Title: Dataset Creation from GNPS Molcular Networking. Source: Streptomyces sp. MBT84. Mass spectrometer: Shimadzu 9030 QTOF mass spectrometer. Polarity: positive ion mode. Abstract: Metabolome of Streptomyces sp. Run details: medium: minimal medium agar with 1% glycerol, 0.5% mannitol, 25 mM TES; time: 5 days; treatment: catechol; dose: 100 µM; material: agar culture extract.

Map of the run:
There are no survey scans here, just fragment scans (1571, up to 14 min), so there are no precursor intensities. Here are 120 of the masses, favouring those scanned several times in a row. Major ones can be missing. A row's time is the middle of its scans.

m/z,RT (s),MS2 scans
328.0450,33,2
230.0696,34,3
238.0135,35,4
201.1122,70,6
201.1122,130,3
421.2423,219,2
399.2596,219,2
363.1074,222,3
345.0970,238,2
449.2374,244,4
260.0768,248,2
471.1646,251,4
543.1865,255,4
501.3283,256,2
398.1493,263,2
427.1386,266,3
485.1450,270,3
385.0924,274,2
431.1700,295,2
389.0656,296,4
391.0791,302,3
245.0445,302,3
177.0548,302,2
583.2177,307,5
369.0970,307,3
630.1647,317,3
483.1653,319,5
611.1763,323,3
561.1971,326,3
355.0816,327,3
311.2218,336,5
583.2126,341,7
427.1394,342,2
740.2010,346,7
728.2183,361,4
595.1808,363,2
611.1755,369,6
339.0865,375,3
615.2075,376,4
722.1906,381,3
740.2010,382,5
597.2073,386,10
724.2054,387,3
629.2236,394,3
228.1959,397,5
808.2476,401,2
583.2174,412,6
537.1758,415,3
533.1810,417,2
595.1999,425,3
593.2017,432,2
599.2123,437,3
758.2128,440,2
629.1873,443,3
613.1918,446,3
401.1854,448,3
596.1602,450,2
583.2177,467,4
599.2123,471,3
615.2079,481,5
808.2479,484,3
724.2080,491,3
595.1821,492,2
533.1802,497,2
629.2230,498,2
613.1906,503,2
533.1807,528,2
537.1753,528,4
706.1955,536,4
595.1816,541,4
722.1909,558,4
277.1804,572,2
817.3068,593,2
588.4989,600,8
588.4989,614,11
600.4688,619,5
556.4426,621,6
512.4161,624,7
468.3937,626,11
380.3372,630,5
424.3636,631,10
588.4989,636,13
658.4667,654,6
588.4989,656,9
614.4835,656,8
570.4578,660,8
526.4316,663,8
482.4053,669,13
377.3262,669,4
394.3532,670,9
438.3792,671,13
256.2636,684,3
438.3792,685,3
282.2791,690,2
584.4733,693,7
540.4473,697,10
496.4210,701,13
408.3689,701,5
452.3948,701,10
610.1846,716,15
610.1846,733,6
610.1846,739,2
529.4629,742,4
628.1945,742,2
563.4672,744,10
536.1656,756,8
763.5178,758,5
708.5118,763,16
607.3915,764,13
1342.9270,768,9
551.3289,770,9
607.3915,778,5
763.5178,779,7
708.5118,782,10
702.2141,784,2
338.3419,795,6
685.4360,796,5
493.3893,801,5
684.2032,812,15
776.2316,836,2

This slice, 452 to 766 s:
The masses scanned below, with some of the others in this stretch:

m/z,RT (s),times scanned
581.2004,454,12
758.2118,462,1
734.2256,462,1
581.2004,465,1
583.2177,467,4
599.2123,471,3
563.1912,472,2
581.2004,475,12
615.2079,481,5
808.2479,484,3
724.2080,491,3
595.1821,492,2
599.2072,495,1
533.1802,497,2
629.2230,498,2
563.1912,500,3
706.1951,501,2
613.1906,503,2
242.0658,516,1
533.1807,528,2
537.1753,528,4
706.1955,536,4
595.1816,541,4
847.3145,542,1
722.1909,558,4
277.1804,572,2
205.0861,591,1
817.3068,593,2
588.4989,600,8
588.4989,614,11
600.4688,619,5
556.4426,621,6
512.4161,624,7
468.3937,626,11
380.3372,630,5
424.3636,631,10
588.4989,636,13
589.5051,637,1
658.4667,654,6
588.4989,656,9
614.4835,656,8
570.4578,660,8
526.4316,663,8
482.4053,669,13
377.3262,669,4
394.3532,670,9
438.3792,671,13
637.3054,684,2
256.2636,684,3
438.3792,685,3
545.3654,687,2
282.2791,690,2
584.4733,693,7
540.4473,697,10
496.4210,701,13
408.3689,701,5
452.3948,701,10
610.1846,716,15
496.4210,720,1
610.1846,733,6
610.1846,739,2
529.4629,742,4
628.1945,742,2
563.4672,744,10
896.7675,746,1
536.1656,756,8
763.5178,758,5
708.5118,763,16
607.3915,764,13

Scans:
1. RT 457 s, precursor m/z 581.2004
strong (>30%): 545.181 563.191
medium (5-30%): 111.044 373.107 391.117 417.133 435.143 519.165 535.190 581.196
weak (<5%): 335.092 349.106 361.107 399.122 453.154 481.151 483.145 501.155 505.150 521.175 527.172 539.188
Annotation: Tentative composition C31H33O11+. Estimated probability 0.61.
Assigned peaks:
581.196 precursor
563.191 C31H31O10+ (H2O lost)
545.181 C31H29O9+ (2 H2O lost)
539.188 C29H31O10+ (C2H2O lost)
527.172 C31H27O8+ (3 H2O lost)
519.165 C29H27O9+ (C2H6O2 lost)
501.155 C29H25O8+
435.143 C25H23O7+
417.133 C25H21O6+
391.117 C23H19O6+
373.107 C23H17O5+
349.106 C21H17O5+
111.044 C6H7O2+

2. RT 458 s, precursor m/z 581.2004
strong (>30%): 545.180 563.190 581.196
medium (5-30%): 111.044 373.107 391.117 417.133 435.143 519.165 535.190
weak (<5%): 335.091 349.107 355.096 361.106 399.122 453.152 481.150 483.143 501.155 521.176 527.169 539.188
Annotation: Tentative composition C31H33O11+. Estimated probability 0.61.
Assigned peaks:
581.196 precursor
563.190 C31H31O10+ (H2O lost)
545.180 C31H29O9+ (2 H2O lost)
527.169 C31H27O8+ (3 H2O lost)
519.165 C29H27O9+ (C2H6O2 lost)
501.155 C29H25O8+
435.143 C25H23O7+
417.133 C25H21O6+
391.117 C23H19O6+
373.107 C23H17O5+
349.107 C21H17O5+
111.044 C6H7O2+

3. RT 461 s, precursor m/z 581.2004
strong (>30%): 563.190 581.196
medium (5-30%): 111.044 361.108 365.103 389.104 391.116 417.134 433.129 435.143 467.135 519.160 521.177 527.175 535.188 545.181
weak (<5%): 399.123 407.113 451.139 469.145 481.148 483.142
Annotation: Neutral losses: H2O to 563.190. Low-mass fragments fit 111.044 C6H7O2+.

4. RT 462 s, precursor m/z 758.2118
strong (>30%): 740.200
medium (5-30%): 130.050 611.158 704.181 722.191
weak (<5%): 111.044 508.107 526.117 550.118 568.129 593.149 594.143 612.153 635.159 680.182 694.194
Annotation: Neutral losses: H2O to 740.200, 2 H2O to 722.191. Formula candidates: C32H40NO20+, score 0.52. Top candidate: [M+H]+ of C32H39NO20. Under C32H40NO20+: fragment formulas: 740.200 C32H38NO19+, 722.191 C32H36NO18+, 704.181 C32H34NO17+, 680.182 C30H34NO17+, 611.158 C27H31O16+, 550.118 C24H24NO14+, 130.050 C5H8NO3+.

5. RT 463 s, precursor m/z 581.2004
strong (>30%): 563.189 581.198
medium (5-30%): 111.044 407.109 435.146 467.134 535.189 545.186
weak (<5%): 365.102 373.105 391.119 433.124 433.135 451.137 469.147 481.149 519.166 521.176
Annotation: Tentative composition C31H33O11+. Another ion of the same compound would help confirm this. Estimated probability 0.50.
Assigned peaks:
581.198 precursor
563.189 C31H31O10+ (H2O lost)
519.166 C29H27O9+ (C2H6O2 lost)
481.149 C26H25O9+
469.147 C25H25O9+
467.134 C25H23O9+
451.137 C25H23O8+
373.105 C23H17O5+
365.102 C21H17O6+
111.044 C6H7O2+

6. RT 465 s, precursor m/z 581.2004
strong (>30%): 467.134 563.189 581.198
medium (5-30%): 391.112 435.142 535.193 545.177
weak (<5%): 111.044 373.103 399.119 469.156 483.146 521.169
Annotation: Tentative composition C31H33O11+. Another ion of the same compound would help confirm this. Estimated probability 0.62.
Assigned peaks:
581.198 precursor
563.189 C31H31O10+ (H2O lost)
535.193 C30H31O9+ (CH2O2 lost)
467.134 C25H23O9+
435.142 C25H23O7+
111.044 C6H7O2+

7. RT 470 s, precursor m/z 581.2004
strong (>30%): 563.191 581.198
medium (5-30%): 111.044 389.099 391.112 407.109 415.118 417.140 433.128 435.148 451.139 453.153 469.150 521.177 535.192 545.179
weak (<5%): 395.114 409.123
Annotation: Tentative composition C31H33O11+. Another ion of the same compound would help confirm this. Estimated probability 0.83.
Assigned peaks:
581.198 precursor
563.191 C31H31O10+ (H2O lost)
545.179 C31H29O9+ (2 H2O lost)
469.150 C25H25O9+
453.153 C25H25O8+
451.139 C25H23O8+
433.128 C25H21O7+
417.140 C18H25O11+
415.118 C25H19O6+
395.114 C22H19O7+
111.044 C6H7O2+

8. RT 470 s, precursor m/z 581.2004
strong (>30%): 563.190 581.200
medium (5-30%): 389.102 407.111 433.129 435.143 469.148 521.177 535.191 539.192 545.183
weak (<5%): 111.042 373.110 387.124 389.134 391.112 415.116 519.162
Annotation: Tentative composition C31H33O11+. Estimated probability 0.61.
Assigned peaks:
581.200 precursor
563.190 C31H31O10+ (H2O lost)
539.192 C29H31O10+ (C2H2O lost)
469.148 C25H25O9+
435.143 C25H23O7+
433.129 C25H21O7+
415.116 C25H19O6+
407.111 C23H19O7+
389.102 C23H17O6+
387.124 C24H19O5+

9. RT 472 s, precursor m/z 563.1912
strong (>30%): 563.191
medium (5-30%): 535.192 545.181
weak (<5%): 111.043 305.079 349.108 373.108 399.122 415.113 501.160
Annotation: Tentative composition C31H31O10+. Estimated probability 0.62.
Assigned peaks:
563.191 precursor
545.181 C31H29O9+ (H2O lost)
399.122 C25H19O5+
373.108 C23H17O5+
349.108 C21H17O5+
111.043 C6H7O2+
Chance of each structure for C31H30O10 [M+H]+:
Moromycin B, CC1OC2OC3C(C)OC(c4ccc5c(c4O)C(=O)c4ccc6c(c4C5=O)C(=O)CC(C)(O)C6)CC3OC2CC1=O, p=0.18
Grincamycin L, CC1OC(OC2CCC(c3ccc4c(c3O)C(=O)c3cc5c(c(O)c3C4=O)CC(C)(O)CC5=O)OC2C)C=CC1=O, p=0.18
something else, p=0.64

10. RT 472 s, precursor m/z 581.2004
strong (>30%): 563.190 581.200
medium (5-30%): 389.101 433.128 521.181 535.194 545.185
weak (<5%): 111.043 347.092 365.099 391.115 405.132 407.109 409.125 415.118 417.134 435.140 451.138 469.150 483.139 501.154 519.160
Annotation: Tentative composition C31H33O11+. Another ion of the same compound would help confirm this. Estimated probability 0.69.
Assigned peaks:
581.200 precursor
563.190 C31H31O10+ (H2O lost)
535.194 C30H31O9+ (CH2O2 lost)
521.181 C29H29O9+ (C2H4O2 lost)
469.150 C25H25O9+
451.138 C25H23O8+
433.128 C25H21O7+
417.134 C25H21O6+
415.118 C25H19O6+
405.132 C24H21O6+
389.101 C23H17O6+
347.092 C21H15O5+

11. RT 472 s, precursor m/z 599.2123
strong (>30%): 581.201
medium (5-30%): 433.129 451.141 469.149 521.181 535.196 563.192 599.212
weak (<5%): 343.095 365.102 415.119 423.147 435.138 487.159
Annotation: Ion C31H35O12+, likely [M+H]+ of C31H34O12; structure open. Estimated probability 0.90.
Assigned peaks:
599.212 precursor
581.201 C31H33O11+ (H2O lost)
563.192 C31H31O10+ (2 H2O lost)
535.196 C30H31O9+ (CH2O2 + H2O lost)
521.181 C29H29O9+ (C2H6O3 lost)
469.149 C25H25O9+
433.129 C25H21O7+

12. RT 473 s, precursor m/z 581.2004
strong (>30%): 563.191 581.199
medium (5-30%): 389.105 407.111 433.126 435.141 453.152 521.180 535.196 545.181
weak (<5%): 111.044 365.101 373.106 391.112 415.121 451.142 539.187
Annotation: Tentative composition C31H33O11+. Another ion of the same compound would help confirm this. Estimated probability 0.69.
Assigned peaks:
581.199 precursor
563.191 C31H31O10+ (H2O lost)
545.181 C31H29O9+ (2 H2O lost)
535.196 C30H31O9+ (CH2O2 lost)
521.180 C29H29O9+ (C2H4O2 lost)
453.152 C25H25O8+
407.111 C23H19O7+
373.106 C23H17O5+
365.101 C21H17O6+
111.044 C6H7O2+

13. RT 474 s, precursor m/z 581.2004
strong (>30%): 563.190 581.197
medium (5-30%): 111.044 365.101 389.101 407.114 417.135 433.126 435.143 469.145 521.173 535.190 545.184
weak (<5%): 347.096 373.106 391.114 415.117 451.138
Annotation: Neutral losses: H2O to 563.190, C6H10O4 to 435.143. Low-mass fragments fit 111.044 C6H7O2+.

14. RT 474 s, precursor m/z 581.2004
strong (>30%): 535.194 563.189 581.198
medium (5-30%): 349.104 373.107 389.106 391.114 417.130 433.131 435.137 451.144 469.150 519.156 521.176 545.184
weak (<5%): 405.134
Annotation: Tentative composition C31H33O11+. Estimated probability 0.61.
Assigned peaks:
581.198 precursor
563.189 C31H31O10+ (H2O lost)
535.194 C30H31O9+ (CH2O2 lost)
469.150 C25H25O9+
405.134 C24H21O6+
389.106 C16H21O11+
373.107 C23H17O5+

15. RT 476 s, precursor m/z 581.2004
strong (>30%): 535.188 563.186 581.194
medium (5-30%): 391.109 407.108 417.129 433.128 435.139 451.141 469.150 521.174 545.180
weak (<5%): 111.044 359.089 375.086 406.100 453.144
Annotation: Neutral losses: 2 H2O to 545.180. Low-mass fragments fit 111.044 C6H7O2+.

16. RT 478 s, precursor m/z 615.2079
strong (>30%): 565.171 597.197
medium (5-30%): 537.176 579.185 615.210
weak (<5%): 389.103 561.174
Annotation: Ion C31H35O13+, likely [M+H]+ of C31H34O13; structure open. Estimated probability 0.71.
Assigned peaks:
615.210 precursor
597.197 C31H33O12+ (H2O lost)
579.185 C31H31O11+ (2 H2O lost)
565.171 C30H29O11+
537.176 C29H29O10+ (C2H6O3 lost)

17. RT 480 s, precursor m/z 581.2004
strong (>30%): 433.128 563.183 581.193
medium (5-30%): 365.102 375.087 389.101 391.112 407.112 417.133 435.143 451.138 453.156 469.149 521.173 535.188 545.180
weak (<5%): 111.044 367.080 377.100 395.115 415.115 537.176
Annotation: Neutral losses: 2 H2O to 545.180, C6H10O4 to 435.143. Low-mass fragments fit 111.044 C6H7O2+.

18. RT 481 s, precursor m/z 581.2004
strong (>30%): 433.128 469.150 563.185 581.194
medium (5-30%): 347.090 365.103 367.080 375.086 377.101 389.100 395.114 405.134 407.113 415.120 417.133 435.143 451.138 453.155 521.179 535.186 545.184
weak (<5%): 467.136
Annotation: Neutral losses: C2H4O2 to 521.179, C6H10O4 to 435.143.

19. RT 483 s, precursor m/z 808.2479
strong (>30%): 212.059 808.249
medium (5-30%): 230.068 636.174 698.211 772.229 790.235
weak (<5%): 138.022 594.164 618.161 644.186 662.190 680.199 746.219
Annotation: Neutral losses: H2O to 790.235, 2 H2O to 772.229, C6H10O4 to 662.190.

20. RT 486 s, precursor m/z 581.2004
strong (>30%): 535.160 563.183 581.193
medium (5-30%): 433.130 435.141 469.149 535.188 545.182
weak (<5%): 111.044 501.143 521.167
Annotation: Neutral losses: C6H10O4 to 435.141. Low-mass fragments fit 111.044 C6H7O2+.

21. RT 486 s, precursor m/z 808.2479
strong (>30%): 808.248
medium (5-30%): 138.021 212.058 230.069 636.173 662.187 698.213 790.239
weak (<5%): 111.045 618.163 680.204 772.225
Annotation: Neutral losses: H2O to 790.239, 2 H2O to 772.225, C6H10O4 to 662.187. Low-mass fragments fit 111.045 C6H7O2+.

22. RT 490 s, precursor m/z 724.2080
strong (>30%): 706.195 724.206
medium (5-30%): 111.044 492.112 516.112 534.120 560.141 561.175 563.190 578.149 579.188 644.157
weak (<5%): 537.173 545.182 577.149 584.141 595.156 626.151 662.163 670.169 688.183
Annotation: Ion C30H37F3NO16+; neutral C30H36F3NO16, RDBE 12; structure open.
Assigned peaks:
724.206 precursor
706.195 C30H35F3NO15+ (H2O lost)
688.183 C30H33F3NO14+ (2 H2O lost)
644.157 C28H29F3NO13+
534.120 C22H23F3NO11+
516.112 C22H21F3NO10+
111.044 C6H7O2+

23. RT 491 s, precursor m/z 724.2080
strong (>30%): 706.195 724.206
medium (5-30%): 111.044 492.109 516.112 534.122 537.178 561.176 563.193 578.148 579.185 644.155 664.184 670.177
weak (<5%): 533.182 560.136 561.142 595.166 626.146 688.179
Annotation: Neutral losses: H2O to 706.195. Formula candidates: C33H39FNO14S+, score 0.84. Under C33H39FNO14S+: assigned product ions: 706.195 C33H37FNO13S+, 670.177 C33H33FNO11S+, 664.184 C31H35FNO12S+, 111.044 C6H7O2+.

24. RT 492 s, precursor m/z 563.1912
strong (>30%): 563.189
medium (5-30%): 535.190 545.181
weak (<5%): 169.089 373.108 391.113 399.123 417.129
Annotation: Tentative composition C31H31O10+. This scan alone may not settle the call. Estimated probability 0.71.
Assigned peaks:
563.189 precursor
545.181 C31H29O9+ (H2O lost)
399.123 C25H19O5+
373.108 C23H17O5+

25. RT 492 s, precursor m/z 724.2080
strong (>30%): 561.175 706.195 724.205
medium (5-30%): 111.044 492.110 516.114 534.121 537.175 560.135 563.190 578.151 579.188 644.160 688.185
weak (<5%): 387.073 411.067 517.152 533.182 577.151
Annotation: Neutral losses: H2O to 706.195. Formula candidates: C30H37F3NO16+, score 0.64. Top candidate: [M+H]+ of C30H36F3NO16. Under C30H37F3NO16+: assigned ions: 706.195 C30H35F3NO15+, 688.185 C30H33F3NO14+, 534.121 C22H23F3NO11+, 492.110 C20H21F3NO10+, 111.044 C6H7O2+.

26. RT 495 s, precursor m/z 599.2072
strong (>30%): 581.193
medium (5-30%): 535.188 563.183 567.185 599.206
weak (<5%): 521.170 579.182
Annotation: Formula candidates: C38H31O7+, score 0.71. Top candidate: [M+H]+ of C38H30O7. Under C38H31O7+: fragment formulas: 581.193 C38H29O6+, 563.183 C38H27O5+, 535.188 C37H27O4+.

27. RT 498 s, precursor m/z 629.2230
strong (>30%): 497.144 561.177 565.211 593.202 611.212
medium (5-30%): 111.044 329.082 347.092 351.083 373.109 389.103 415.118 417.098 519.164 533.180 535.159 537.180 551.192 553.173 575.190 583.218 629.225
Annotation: Ion C32H37O13+, likely [M+H]+ of C32H36O13; structure open. Estimated probability 0.95.
Assigned peaks:
629.225 precursor
611.212 C32H35O12+ (H2O lost)
593.202 C32H33O11+ (2 H2O lost)
583.218 C31H35O11+ (CH2O2 lost)
575.190 C32H31O10+ (3 H2O lost)
561.177 C31H29O10+
551.192 C30H31O10+ (C2H6O3 lost)
535.159 C29H27O10+
533.180 C30H29O9+
519.164 C29H27O9+
497.144 C26H25O10+
389.103 C23H17O6+
347.092 C21H15O5+
111.044 C6H7O2+

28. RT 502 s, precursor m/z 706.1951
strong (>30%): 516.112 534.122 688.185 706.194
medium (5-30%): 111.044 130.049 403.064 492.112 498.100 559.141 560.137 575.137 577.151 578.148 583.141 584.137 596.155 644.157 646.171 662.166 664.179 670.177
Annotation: Ion C31H30FN9O8P+; neutral C31H29FN9O8P, RDBE 22; structure open.
Assigned peaks:
706.194 precursor
688.185 C31H28FN9O7P+ (H2O lost)
664.179 C29H28FN9O7P+ (C2H2O lost)
662.166 C29H26FN9O7P+ (C2H4O lost)
646.171 C29H26FN9O6P+ (C2H4O2 lost)
644.157 C29H24FN9O6P+ (C2H6O2 lost)
577.151 C26H23FN8O5P+
130.049 C5H8NO3+
111.044 C6H7O2+

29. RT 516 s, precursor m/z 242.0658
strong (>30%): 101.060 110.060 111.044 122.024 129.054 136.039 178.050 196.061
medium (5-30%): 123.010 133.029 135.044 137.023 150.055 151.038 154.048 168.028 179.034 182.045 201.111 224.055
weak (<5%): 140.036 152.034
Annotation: Ion C10H12NO6+, likely [M+H]+ of C10H11NO6; structure open. Estimated probability 0.82.
Assigned peaks:
224.055 C10H10NO5+ (H2O lost)
196.061 C9H10NO4+ (CH2O2 lost)
182.045 C8H8NO4+ (C2H4O2 lost)
179.034 C9H7O4+ (CH5NO2 lost)
178.050 C9H8NO3+ (CH2O2 + H2O lost)
168.028 C7H6NO4+ (C3H6O2 lost)
152.034 C7H6NO3+ (C3H6O3 lost)
151.038 C8H7O3+ (C2H5NO3 lost)
150.055 C8H8NO2+ (C2H4O4 lost)
137.023 C7H5O3+
136.039 C7H6NO2+
135.044 C8H7O2+
133.029 C8H5O2+
129.054 C6H9O3+
122.024 C6H4NO2+
111.044 C6H7O2+
110.060 C6H8NO+
101.060 C5H9O2+

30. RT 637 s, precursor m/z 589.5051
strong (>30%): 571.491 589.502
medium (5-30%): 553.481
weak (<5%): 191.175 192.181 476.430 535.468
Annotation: Ion C34H69O7+, likely [M+H]+ of C34H68O7; structure open. Estimated probability 0.78.
Assigned peaks:
589.502 precursor
571.491 C34H67O6+ (H2O lost)
553.481 C34H65O5+ (2 H2O lost)
Chance of each structure for C34H68O7 [M+H]+:
[2,2,3,3,4,4-hexakis(hydroxymethyl)cycloheptacosyl]methanol, OCC1CCCCCCCCCCCCCCCCCCCCCCCC(CO)(CO)C(CO)(CO)C1(CO)CO, p=0.13
[(2S,3R,4R,5R)-2,3,4,5,6-pentahydroxyhexyl] octacosanoate, CCCCCCCCCCCCCCCCCCCCCCCCCCCC(=O)OCC(O)C(O)C(O)C(O)CO, p=0.09
cyclotetratriacontane-1,1,2,2,3,3,4-heptol, OC1CCCCCCCCCCCCCCCCCCCCCCCCCCCCCCC(O)(O)C(O)(O)C1(O)O, p=0.08
something else, p=0.70

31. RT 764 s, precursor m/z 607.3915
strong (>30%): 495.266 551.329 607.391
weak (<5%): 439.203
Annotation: Tentative composition C38H56O4P+. Estimated probability 0.77.
Assigned peaks:
607.391 precursor
551.329 C34H48O4P+ (C4H8 lost)
495.266 C30H40O4P+
439.203 C26H32O4P+
Chance of each structure for C38H55O4P [M+H]+:
(2-tert-butylphenyl) bis(2,4-ditert-butylphenyl) phosphate, CC(C)(C)c1ccc(OP(=O)(Oc2ccccc2C(C)(C)C)Oc2ccc(C(C)(C)C)cc2C(C)(C)C)c(C(C)(C)C)c1, p=0.19
something else, p=0.81

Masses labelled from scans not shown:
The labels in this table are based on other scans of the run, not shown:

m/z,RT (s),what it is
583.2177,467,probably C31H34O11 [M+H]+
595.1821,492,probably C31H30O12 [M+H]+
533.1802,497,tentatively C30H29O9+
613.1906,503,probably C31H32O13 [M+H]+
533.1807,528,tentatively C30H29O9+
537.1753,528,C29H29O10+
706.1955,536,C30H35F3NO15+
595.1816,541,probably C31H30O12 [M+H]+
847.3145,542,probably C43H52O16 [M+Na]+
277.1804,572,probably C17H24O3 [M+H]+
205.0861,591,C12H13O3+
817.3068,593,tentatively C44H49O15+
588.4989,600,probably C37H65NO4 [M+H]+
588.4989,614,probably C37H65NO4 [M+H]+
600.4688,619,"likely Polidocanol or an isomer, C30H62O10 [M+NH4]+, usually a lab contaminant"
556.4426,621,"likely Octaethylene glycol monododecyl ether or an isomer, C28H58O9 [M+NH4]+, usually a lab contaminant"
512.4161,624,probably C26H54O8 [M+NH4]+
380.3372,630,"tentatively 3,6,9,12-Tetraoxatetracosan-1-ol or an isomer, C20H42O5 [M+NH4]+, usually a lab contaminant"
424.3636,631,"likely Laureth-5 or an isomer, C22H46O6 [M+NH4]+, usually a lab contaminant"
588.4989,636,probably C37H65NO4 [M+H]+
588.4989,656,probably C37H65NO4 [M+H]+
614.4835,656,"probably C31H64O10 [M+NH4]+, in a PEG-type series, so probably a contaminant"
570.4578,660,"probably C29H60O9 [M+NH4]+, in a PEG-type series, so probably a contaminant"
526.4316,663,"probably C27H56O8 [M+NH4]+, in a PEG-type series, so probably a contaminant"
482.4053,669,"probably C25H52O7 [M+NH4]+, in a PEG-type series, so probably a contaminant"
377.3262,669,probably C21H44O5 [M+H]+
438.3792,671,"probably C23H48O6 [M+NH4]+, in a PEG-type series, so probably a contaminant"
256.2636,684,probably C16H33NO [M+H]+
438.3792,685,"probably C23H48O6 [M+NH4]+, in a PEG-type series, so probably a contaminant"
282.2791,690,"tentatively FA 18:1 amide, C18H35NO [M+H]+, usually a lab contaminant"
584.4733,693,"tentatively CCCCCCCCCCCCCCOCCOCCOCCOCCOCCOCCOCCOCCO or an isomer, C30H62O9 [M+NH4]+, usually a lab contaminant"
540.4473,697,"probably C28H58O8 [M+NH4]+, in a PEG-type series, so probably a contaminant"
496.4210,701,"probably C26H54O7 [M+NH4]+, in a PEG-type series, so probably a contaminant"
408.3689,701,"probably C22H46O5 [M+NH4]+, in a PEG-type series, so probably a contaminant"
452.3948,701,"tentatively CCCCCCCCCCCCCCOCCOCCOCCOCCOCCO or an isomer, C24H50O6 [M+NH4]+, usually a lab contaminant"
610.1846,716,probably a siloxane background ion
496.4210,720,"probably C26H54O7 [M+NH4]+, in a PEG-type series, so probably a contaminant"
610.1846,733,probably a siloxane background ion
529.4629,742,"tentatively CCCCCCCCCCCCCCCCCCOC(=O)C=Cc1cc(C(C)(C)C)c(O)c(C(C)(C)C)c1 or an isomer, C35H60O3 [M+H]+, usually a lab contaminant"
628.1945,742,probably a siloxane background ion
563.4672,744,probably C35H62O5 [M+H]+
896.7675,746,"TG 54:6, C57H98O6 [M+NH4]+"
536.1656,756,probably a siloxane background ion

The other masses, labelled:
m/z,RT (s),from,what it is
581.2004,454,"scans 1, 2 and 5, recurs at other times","tentatively C31H33O11+ (perhaps background, or a peak's tail)"
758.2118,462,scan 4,unassigned
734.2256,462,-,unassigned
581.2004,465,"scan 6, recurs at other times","tentatively C31H33O11+ (perhaps background, or a peak's tail)"
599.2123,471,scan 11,probably C31H34O12 [M+H]+
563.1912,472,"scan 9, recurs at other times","tentatively C31H31O10+ (perhaps background, or a peak's tail)"
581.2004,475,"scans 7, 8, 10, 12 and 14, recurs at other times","tentatively C31H33O11+ (perhaps background, or a peak's tail)"
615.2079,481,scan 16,probably C31H34O13 [M+H]+
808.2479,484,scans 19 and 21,unassigned
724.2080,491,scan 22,C30H37F3NO16+
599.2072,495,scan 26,unassigned
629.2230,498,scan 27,probably C32H36O13 [M+H]+
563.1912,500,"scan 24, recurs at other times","tentatively C31H31O10+ (perhaps background, or a peak's tail)"
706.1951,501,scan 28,C31H30FN9O8P+
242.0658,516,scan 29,probably C10H11NO6 [M+H]+
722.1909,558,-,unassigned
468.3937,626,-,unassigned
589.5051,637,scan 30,probably C34H68O7 [M+H]+
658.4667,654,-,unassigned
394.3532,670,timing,probably [M+NH4]+ of the molecule that gives 377.3262 (C21H44O5)
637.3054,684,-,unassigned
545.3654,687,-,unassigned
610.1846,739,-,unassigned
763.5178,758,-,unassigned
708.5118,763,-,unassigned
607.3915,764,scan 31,tentatively C38H56O4P+

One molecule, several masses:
- At 669 s, 2 masses probably come from one molecule, C21H44O5: 377.3262 [M+H]+ and 394.3532 [M+NH4]+.